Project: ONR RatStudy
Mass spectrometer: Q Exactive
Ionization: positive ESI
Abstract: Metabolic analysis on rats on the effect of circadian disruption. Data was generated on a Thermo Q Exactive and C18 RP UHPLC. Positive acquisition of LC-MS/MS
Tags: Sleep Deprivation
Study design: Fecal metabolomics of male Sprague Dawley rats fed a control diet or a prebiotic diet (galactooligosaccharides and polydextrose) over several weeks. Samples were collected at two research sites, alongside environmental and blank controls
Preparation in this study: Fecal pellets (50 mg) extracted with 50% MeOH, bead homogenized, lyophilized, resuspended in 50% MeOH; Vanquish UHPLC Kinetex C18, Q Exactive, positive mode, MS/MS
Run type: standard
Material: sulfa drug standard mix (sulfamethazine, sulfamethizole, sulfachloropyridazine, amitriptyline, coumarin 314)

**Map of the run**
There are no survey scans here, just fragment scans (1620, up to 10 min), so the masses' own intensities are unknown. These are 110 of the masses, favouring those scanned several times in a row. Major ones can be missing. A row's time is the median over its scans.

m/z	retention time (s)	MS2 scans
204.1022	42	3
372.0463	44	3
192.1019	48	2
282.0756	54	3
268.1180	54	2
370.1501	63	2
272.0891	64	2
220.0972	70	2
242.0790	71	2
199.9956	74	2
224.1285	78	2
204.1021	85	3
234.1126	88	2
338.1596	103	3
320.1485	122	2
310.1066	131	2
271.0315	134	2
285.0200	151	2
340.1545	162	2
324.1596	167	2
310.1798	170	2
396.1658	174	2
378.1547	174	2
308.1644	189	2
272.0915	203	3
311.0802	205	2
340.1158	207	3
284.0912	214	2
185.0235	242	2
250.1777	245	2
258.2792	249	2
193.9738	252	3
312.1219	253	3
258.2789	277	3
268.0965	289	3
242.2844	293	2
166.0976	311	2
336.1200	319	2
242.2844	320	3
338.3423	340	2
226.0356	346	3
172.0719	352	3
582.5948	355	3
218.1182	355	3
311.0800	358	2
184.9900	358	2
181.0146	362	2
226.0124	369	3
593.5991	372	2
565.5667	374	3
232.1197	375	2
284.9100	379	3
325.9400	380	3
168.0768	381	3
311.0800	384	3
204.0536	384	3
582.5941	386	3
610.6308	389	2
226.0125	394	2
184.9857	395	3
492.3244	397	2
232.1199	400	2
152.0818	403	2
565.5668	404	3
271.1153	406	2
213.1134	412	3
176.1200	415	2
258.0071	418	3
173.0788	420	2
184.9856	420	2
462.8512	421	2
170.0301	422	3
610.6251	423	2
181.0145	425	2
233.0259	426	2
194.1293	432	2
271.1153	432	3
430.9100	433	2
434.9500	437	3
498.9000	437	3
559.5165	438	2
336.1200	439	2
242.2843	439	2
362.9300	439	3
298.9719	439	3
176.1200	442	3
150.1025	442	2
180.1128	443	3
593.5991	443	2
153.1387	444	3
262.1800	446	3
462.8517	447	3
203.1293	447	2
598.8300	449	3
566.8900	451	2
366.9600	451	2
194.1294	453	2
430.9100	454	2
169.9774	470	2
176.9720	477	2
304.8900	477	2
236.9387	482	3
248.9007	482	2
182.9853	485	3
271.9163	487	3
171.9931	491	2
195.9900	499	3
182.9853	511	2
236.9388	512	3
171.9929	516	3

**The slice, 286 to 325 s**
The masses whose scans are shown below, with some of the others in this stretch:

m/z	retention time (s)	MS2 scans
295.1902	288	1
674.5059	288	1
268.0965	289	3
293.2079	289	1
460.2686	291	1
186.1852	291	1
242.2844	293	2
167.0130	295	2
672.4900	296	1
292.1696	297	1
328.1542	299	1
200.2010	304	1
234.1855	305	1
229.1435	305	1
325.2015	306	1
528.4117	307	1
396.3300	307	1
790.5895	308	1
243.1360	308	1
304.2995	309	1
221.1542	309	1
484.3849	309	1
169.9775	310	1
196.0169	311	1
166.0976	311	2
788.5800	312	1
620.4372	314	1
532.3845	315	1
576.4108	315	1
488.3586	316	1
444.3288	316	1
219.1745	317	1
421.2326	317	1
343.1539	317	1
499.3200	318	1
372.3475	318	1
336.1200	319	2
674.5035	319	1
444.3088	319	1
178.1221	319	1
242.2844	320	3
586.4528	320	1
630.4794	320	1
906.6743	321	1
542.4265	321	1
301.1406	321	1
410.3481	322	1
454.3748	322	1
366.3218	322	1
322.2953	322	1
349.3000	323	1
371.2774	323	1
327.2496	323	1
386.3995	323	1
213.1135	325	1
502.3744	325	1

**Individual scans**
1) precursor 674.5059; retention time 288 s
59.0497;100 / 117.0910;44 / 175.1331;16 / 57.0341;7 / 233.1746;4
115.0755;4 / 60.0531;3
C33H68O12, seen as [M+NH4]+; assigned to PPG (11), CC(O)COC(C)COC(C)COC(C)COC(C)COC(C)COC(C)COC(C)COC(C)COC(C)COC(C)CO. Likely class: Organooxygen compounds.
Possible structures for C33H68O12 [M+NH4]+ (probability):
- PPG (11), CC(O)COC(C)COC(C)COC(C)COC(C)COC(C)COC(C)COC(C)COC(C)COC(C)COC(C)CO 0.94
- not listed 0.06
Annotated peaks:
- 57.0341: C3H5O+
- 59.0497: C3H7O+
- 117.0910: C6H13O2+
- 175.1331: C9H19O3+

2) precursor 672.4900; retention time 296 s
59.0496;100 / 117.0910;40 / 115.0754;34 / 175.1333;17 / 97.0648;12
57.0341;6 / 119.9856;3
Likely formula C33H66O12 ([M+NH4]+, ion C33H70NO12+). Likely class: Organooxygen compounds.
Possible structures for C33H66O12 [M+NH4]+ (probability):
- CC(O)COC(C)COC(C)COC(C)COC(C)COC(C)COC(C)COC(C)COC(C)COC(C)COCC1CO1 (in silico) 0.08
- CC(CO)OCC(C)OCC(C)OCC(C)OCC(C)OCC(C)OCC(C)OCC(C)OCC(C)OCC(C)OCC1CO1 (in silico) 0.03
- not listed 0.89
Annotated peaks:
- 57.0341: C3H5O+
- 59.0496: C3H7O+
- 97.0648: C6H9O+
- 115.0754: C6H11O2+
- 117.0910: C6H13O2+
- 175.1333: C9H19O3+

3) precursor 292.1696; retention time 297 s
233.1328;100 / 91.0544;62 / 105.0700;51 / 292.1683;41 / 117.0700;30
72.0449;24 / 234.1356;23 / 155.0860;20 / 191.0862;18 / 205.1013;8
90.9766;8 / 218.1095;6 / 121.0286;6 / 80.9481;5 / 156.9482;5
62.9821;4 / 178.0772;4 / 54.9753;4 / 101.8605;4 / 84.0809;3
Likely formula C20H21NO ([M+H]+, ion C20H22NO+). Likely class: Dibenzocycloheptenes.
Annotated peaks:
- 72.0449: C3H6NO+
- 91.0544: C7H7+
- 105.0700: C8H9+
- 117.0700: C9H9+
- 155.0860: C12H11+
- 191.0862: C15H11+
- 205.1013: C16H13+ (loss of C4H9NO)
- 233.1328: C18H17+ (loss of C2H5NO)
- 292.1683: precursor

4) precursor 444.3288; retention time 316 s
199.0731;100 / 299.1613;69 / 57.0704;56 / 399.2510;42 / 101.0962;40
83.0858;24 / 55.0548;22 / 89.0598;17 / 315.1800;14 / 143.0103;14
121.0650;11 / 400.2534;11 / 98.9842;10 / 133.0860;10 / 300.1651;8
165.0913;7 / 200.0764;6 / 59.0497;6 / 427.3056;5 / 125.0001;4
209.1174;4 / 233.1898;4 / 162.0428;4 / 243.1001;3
Small ions: 89.0598 C4H9O2+, 83.0858 C6H11+, 59.0497 C3H7O+, 57.0704 C4H9+, 55.0548 C4H7+. Formula: undetermined. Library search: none.

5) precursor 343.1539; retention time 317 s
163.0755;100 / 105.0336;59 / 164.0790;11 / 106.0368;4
Tentatively Di(propylene glycol) dibenzoate, CC(COCC(C)OC(=O)c1ccccc1)OC(=O)c1ccccc1 (C20H22O5, [M+H]+). Likely class: Benzene and substituted derivatives.
Possible structures for C20H22O5 [M+H]+ (probability):
- Di(propylene glycol) dibenzoate, CC(COCC(C)OC(=O)c1ccccc1)OC(=O)c1ccccc1 0.61
- 2-(2-benzoyloxypropoxy)propyl benzoate, CC(COC(=O)c1ccccc1)OCC(C)OC(=O)c1ccccc1 0.11
- 3-(3-benzoyloxypropoxy)propyl benzoate, O=C(OCCCOCCCOC(=O)c1ccccc1)c1ccccc1 0.10
- 2-(1-benzoyloxypropan-2-yloxy)propyl benzoate, CC(COC(=O)c1ccccc1)OC(C)COC(=O)c1ccccc1 0.09
- not listed 0.09
Annotated peaks:
- 105.0336: C7H5O+
- 163.0755: C10H11O2+

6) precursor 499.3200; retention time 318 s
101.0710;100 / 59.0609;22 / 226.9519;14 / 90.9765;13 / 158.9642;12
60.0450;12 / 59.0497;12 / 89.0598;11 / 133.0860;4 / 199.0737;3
Best ion formula, uncertain: C29H48KO4+. This ion alone may not settle the call. Some main peaks are unassigned, so the spectrum may be mixed.

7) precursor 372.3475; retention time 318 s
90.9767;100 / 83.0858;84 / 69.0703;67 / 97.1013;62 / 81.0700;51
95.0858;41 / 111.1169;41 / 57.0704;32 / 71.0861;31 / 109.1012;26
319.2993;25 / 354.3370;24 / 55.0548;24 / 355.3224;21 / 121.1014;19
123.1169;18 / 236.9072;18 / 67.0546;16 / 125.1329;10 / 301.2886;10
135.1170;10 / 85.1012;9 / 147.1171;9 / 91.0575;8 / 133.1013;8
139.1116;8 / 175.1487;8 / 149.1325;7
Composition C22H46NO3+; not identified further.
Annotated peaks:
- 55.0548: C4H7+
- 57.0704: C4H9+
- 67.0546: C5H7+
- 69.0703: C5H9+
- 71.0861: C5H11+
- 81.0700: C6H9+
- 83.0858: C6H11+
- 85.1012: C6H13+
- 95.0858: C7H11+
- 97.1013: C7H13+
- 109.1012: C8H13+
- 111.1169: C8H15+
- 121.1014: C9H13+
- 123.1169: C9H15+
- 125.1329: C9H17+
- 133.1013: C10H13+
- 135.1170: C10H15+
- 139.1116: C9H15O+
- 147.1171: C11H15+
- 149.1325: C11H17+
- 175.1487: C13H19+
- 301.2886: C22H37+
- 319.2993: C22H39O+ (loss of 2 H2O + NH3)
- 354.3370: C22H44NO2+ (loss of H2O)
- 355.3224: C22H43O3+ (loss of NH3)

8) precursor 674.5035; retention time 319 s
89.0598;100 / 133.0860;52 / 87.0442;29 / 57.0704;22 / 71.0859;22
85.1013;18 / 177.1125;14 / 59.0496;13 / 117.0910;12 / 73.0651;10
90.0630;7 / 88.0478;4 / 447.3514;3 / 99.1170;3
[M+NH4]+ of C33H68O12; a weak lead is CCCCCCCCCCCOCCOCCOCCOCCOCCOCCOCCOCCOCCOCCOCCO or something close to it. Likely class: Organooxygen compounds.
Annotated peaks:
- 57.0704: C4H9+
- 59.0496: C3H7O+
- 71.0859: C5H11+
- 73.0651: C4H9O+
- 85.1013: C6H13+
- 87.0442: C4H7O2+
- 89.0598: C4H9O2+
- 117.0910: C6H13O2+
- 133.0860: C6H13O3+
- 177.1125: C8H17O4+

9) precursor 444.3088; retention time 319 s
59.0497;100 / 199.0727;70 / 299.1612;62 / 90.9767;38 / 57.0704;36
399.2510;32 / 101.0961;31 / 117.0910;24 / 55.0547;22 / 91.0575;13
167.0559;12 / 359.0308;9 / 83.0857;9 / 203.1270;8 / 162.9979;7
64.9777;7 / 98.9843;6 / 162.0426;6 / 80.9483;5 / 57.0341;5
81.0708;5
Likely formula C20H43O7P ([M+NH4]+, ion C20H47NO7P+).
Annotated peaks:
- 55.0547: C4H7+
- 57.0341: C3H5O+
- 57.0704: C4H9+
- 59.0497: C3H7O+
- 81.0708: C6H9+
- 83.0857: C6H11+
- 98.9843: H4O4P+
- 101.0961: C6H13O+
- 117.0910: C6H13O2+
- 199.0727: C6H16O5P+
- 203.1270: C10H19O4+
- 299.1612: C12H28O6P+
- 399.2510: C18H40O7P+ (loss of C2H7N)

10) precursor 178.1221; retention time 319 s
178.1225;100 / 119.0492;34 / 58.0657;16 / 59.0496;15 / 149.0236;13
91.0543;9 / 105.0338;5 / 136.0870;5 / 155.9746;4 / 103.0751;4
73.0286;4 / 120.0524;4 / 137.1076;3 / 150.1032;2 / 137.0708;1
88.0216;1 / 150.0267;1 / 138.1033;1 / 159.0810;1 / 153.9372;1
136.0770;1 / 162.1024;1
Tentatively trimethyl(phenacyl)azanium, C[N+](C)(C)CC(=O)c1ccccc1 (C11H16NO, [M]+).
Possible structures for C11H16NO [M]+ (probability):
- trimethyl(phenacyl)azanium, C[N+](C)(C)CC(=O)c1ccccc1 0.57
- not listed 0.43
Annotated peaks:
- 58.0657: C3H8N+
- 59.0496: C3H7O+
- 91.0543: C7H7+ (loss of C4H9NO)
- 105.0338: C7H5O+ (loss of C4H11N)
- 119.0492: C8H7O+ (loss of C3H9N)
- 178.1225: precursor

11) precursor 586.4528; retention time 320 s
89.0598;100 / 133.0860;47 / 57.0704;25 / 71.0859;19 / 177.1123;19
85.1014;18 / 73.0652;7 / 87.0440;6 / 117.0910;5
[M+NH4]+ of C29H60O10; a weak lead is CCCCCCCCCCCOCCOCCOCCOCCOCCOCCOCCOCCOCCO or something close to it. Likely class: Organooxygen compounds.
Annotated peaks:
- 57.0704: C4H9+
- 71.0859: C5H11+
- 73.0652: C4H9O+
- 85.1014: C6H13+
- 87.0440: C4H7O2+
- 89.0598: C4H9O2+
- 117.0910: C6H13O2+
- 133.0860: C6H13O3+
- 177.1123: C8H17O4+

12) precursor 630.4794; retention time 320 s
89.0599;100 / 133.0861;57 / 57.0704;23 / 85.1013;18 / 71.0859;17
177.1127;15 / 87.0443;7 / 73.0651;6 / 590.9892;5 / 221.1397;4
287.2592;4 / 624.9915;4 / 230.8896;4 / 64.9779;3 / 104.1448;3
[M+NH4]+ of C31H64O11; a weak lead is CCCCCCCCCCCOCCOCCOCCOCCOCCOCCOCCOCCOCCOCCO or something close to it. Likely class: Organooxygen compounds.
Annotated peaks:
- 57.0704: C4H9+
- 71.0859: C5H11+
- 73.0651: C4H9O+
- 85.1013: C6H13+
- 87.0443: C4H7O2+
- 89.0599: C4H9O2+
- 133.0861: C6H13O3+
- 177.1127: C8H17O4+
- 221.1397: C10H21O5+

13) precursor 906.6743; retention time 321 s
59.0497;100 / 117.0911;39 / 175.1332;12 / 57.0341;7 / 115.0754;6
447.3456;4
[M+NH4]+ of C45H92O16, probably CC(O)COC(C)COC(C)COC(C)COC(C)COC(C)COC(C)COC(C)COC(C)COC(C)COC(C)COC(C)COC(C)COC(C)COC(C)CO. Likely class: Organooxygen compounds.
Possible structures for C45H92O16 [M+NH4]+ (probability):
- CC(O)COC(C)COC(C)COC(C)COC(C)COC(C)COC(C)COC(C)COC(C)COC(C)COC(C)COC(C)COC(C)COC(C)COC(C)CO 0.78
- not listed 0.22
Annotated peaks:
- 57.0341: C3H5O+
- 59.0497: C3H7O+
- 115.0754: C6H11O2+
- 117.0911: C6H13O2+
- 175.1332: C9H19O3+

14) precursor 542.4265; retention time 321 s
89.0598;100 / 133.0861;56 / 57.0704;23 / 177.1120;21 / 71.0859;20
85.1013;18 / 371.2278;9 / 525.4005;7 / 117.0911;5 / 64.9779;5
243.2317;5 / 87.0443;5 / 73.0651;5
[M+NH4]+ of C27H56O9; a weak lead is CCCCCCCCCCCOCCOCCOCCOCCOCCOCCOCCOCCO or something close to it. Likely class: Organooxygen compounds.
Annotated peaks:
- 57.0704: C4H9+
- 71.0859: C5H11+
- 73.0651: C4H9O+
- 85.1013: C6H13+
- 87.0443: C4H7O2+
- 89.0598: C4H9O2+
- 117.0911: C6H13O2+
- 133.0861: C6H13O3+
- 177.1120: C8H17O4+
- 243.2317: C15H31O2+
- 371.2278: C16H35O9+
- 525.4005: C27H57O9+ (loss of NH3)

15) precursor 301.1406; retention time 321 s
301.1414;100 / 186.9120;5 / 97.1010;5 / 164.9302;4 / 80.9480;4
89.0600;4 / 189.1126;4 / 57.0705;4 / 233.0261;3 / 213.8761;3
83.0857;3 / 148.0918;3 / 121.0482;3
Composition C16H22NaO4+; not identified further. This ion alone may not settle the call.

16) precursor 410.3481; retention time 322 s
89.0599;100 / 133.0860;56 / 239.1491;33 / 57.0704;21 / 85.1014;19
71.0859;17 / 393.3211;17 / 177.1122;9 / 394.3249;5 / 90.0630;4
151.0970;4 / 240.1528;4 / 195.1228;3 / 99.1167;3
[M+NH4]+ of C21H44O6; a weak lead is 2-[2-[2-[2-(2-undecoxyethoxy)ethoxy]ethoxy]ethoxy]ethanol, CCCCCCCCCCCOCCOCCOCCOCCOCCO or something close to it. Likely class: Organooxygen compounds.
Annotated peaks:
- 57.0704: C4H9+
- 71.0859: C5H11+
- 85.1014: C6H13+
- 239.1491: C10H23O6+
- 393.3211: C21H45O6+ (loss of NH3)

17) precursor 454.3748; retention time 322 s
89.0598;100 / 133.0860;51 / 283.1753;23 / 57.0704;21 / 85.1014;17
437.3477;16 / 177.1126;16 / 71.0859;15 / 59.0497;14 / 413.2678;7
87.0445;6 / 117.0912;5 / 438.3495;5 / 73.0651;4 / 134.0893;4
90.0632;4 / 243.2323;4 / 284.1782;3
[M+NH4]+ of C23H48O7; a weak lead is CCCCCCCCCCCOCCOCCOCCOCCOCCOCCO or something close to it. Likely class: Organooxygen compounds.
Annotated peaks:
- 57.0704: C4H9+
- 59.0497: C3H7O+
- 71.0859: C5H11+
- 73.0651: C4H9O+
- 85.1014: C6H13+
- 87.0445: C4H7O2+
- 89.0598: C4H9O2+
- 117.0912: C6H13O2+
- 133.0860: C6H13O3+
- 177.1126: C8H17O4+
- 283.1753: C12H27O7+
- 437.3477: C23H49O7+ (loss of NH3)

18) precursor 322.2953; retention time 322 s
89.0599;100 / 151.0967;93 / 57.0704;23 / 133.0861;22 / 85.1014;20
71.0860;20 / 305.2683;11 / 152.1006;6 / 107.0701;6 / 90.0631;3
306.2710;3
Likely 2-[2-(2-undecoxyethoxy)ethoxy]ethanol, CCCCCCCCCCCOCCOCCOCCO or a close isomer (C17H36O4, [M+NH4]+). Likely class: Organooxygen compounds.
Annotated peaks:
- 57.0704: C4H9+
- 71.0860: C5H11+
- 85.1014: C6H13+
- 107.0701: C4H11O3+
- 151.0967: C6H15O4+
- 305.2683: C17H37O4+ (loss of NH3)

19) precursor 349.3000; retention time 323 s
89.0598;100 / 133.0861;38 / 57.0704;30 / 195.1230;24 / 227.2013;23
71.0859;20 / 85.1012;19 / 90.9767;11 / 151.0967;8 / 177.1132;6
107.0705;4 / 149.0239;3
Small ions: 89.0598 C4H9O2+, 85.1012 C6H13+, 71.0859 C5H11+, 57.0704 C4H9+. Formula: undetermined. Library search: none.

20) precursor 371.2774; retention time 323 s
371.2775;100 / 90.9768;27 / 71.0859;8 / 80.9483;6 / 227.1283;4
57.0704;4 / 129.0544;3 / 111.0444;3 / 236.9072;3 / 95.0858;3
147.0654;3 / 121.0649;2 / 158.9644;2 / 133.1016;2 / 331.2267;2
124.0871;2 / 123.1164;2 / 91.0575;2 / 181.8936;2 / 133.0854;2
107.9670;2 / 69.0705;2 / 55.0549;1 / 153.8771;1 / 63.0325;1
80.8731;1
Best ion formula, uncertain: C21H39O5+. A better scan would help confirm this.

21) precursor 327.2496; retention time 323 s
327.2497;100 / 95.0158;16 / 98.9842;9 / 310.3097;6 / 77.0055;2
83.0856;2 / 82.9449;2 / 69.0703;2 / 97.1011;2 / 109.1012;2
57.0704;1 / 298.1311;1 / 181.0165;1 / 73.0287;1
Comes out with scan 18, and together they fit one molecule, C17H36O4, as [M+NH4]+ there and [M+Na]+ here. So this ion is probably C17H36NaO4+.

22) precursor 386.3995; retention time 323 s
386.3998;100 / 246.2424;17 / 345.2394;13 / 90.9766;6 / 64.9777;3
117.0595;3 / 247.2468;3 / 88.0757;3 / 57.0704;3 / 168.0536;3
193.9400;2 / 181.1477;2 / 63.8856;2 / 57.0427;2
Best ion formula, uncertain: C24H52NO2+.

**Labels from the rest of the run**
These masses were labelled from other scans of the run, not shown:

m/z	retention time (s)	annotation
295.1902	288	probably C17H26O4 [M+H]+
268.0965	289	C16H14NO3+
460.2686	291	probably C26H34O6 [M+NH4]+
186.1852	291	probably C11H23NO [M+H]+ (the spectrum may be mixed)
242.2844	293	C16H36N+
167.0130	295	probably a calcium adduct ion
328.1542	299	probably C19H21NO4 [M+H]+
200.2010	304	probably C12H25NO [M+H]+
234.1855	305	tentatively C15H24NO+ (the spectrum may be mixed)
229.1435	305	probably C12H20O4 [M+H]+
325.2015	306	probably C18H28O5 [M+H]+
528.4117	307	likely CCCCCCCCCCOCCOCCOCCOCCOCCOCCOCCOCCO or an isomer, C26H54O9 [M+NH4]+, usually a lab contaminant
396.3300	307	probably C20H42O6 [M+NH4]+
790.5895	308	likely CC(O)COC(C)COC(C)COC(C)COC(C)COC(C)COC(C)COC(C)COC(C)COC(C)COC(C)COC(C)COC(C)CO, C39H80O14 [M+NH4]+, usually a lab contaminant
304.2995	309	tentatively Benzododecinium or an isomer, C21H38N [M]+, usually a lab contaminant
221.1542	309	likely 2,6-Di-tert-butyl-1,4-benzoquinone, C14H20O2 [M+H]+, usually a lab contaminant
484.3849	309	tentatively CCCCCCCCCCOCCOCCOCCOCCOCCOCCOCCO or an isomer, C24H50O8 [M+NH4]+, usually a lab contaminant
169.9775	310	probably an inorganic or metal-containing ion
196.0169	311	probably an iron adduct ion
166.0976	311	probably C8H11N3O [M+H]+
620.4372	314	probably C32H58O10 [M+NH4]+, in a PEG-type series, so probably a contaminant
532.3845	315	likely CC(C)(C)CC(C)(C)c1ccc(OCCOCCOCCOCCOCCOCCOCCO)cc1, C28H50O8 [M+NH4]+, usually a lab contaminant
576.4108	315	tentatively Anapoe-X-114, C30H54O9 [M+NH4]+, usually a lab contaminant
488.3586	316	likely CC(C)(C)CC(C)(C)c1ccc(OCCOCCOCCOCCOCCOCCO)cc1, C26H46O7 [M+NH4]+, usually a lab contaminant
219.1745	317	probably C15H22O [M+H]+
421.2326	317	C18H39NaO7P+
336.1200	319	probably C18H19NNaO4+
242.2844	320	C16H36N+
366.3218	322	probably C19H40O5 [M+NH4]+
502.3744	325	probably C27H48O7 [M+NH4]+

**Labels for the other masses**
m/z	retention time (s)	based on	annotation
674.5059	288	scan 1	PPG (11), C33H68O12 [M+NH4]+, usually a lab contaminant
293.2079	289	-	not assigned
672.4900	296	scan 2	probably C33H66O12 [M+NH4]+
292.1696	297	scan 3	probably C20H21NO [M+H]+
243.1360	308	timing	probably [M+Na]+ of the molecule that gives 221.1542 (likely 2,6-Di-tert-butyl-1,4-benzoquinone), usually a lab contaminant
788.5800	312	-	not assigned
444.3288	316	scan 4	not assigned
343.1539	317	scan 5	tentatively Di(propylene glycol) dibenzoate, C20H22O5 [M+H]+, usually a lab contaminant
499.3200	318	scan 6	tentatively C29H48KO4+ (the spectrum may be mixed)
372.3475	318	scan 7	C22H46NO3+
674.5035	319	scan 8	tentatively CCCCCCCCCCCOCCOCCOCCOCCOCCOCCOCCOCCOCCOCCOCCO or an isomer, C33H68O12 [M+NH4]+, usually a lab contaminant
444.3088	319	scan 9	probably C20H43O7P [M+NH4]+
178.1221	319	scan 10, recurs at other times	tentatively trimethyl(phenacyl)azanium, C11H16NO [M]+ (perhaps background, or a peak's tail)
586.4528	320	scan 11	tentatively CCCCCCCCCCCOCCOCCOCCOCCOCCOCCOCCOCCOCCO or an isomer, C29H60O10 [M+NH4]+, usually a lab contaminant
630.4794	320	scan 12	tentatively CCCCCCCCCCCOCCOCCOCCOCCOCCOCCOCCOCCOCCOCCO or an isomer, C31H64O11 [M+NH4]+, usually a lab contaminant
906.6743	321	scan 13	likely CC(O)COC(C)COC(C)COC(C)COC(C)COC(C)COC(C)COC(C)COC(C)COC(C)COC(C)COC(C)COC(C)COC(C)COC(C)CO, C45H92O16 [M+NH4]+, usually a lab contaminant
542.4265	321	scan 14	tentatively CCCCCCCCCCCOCCOCCOCCOCCOCCOCCOCCOCCO or an isomer, C27H56O9 [M+NH4]+, usually a lab contaminant
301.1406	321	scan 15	probably C16H22NaO4+
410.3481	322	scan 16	tentatively 2-[2-[2-[2-(2-undecoxyethoxy)ethoxy]ethoxy]ethoxy]ethanol or an isomer, C21H44O6 [M+NH4]+, usually a lab contaminant
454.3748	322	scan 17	tentatively CCCCCCCCCCCOCCOCCOCCOCCOCCOCCO or an isomer, C23H48O7 [M+NH4]+, usually a lab contaminant
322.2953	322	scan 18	likely 2-[2-(2-undecoxyethoxy)ethoxy]ethanol or an isomer, C17H36O4 [M+NH4]+, usually a lab contaminant
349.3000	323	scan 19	not assigned
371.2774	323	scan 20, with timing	tentatively C21H39O5+, though it may just be [M+Na]+ of the molecule that gives 366.3218 (C19H40O5)
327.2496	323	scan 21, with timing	probably [M+Na]+ of the molecule that gives 322.2953 (likely 2-[2-(2-undecoxyethoxy)ethoxy]ethanol or an isomer), usually a lab contaminant
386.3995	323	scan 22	tentatively C24H52NO2+
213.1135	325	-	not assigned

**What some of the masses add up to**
- At 309 s, 2 masses probably come from one molecule, likely 2,6-Di-tert-butyl-1,4-benzoquinone (C14H20O2), usually a lab contaminant: 221.1542 [M+H]+ and 243.1360 [M+Na]+.
- At 322 s, 2 masses probably come from one molecule, likely 2-[2-(2-undecoxyethoxy)ethoxy]ethanol or an isomer (C17H36O4), usually a lab contaminant: 322.2953 [M+NH4]+ and 327.2496 [M+Na]+.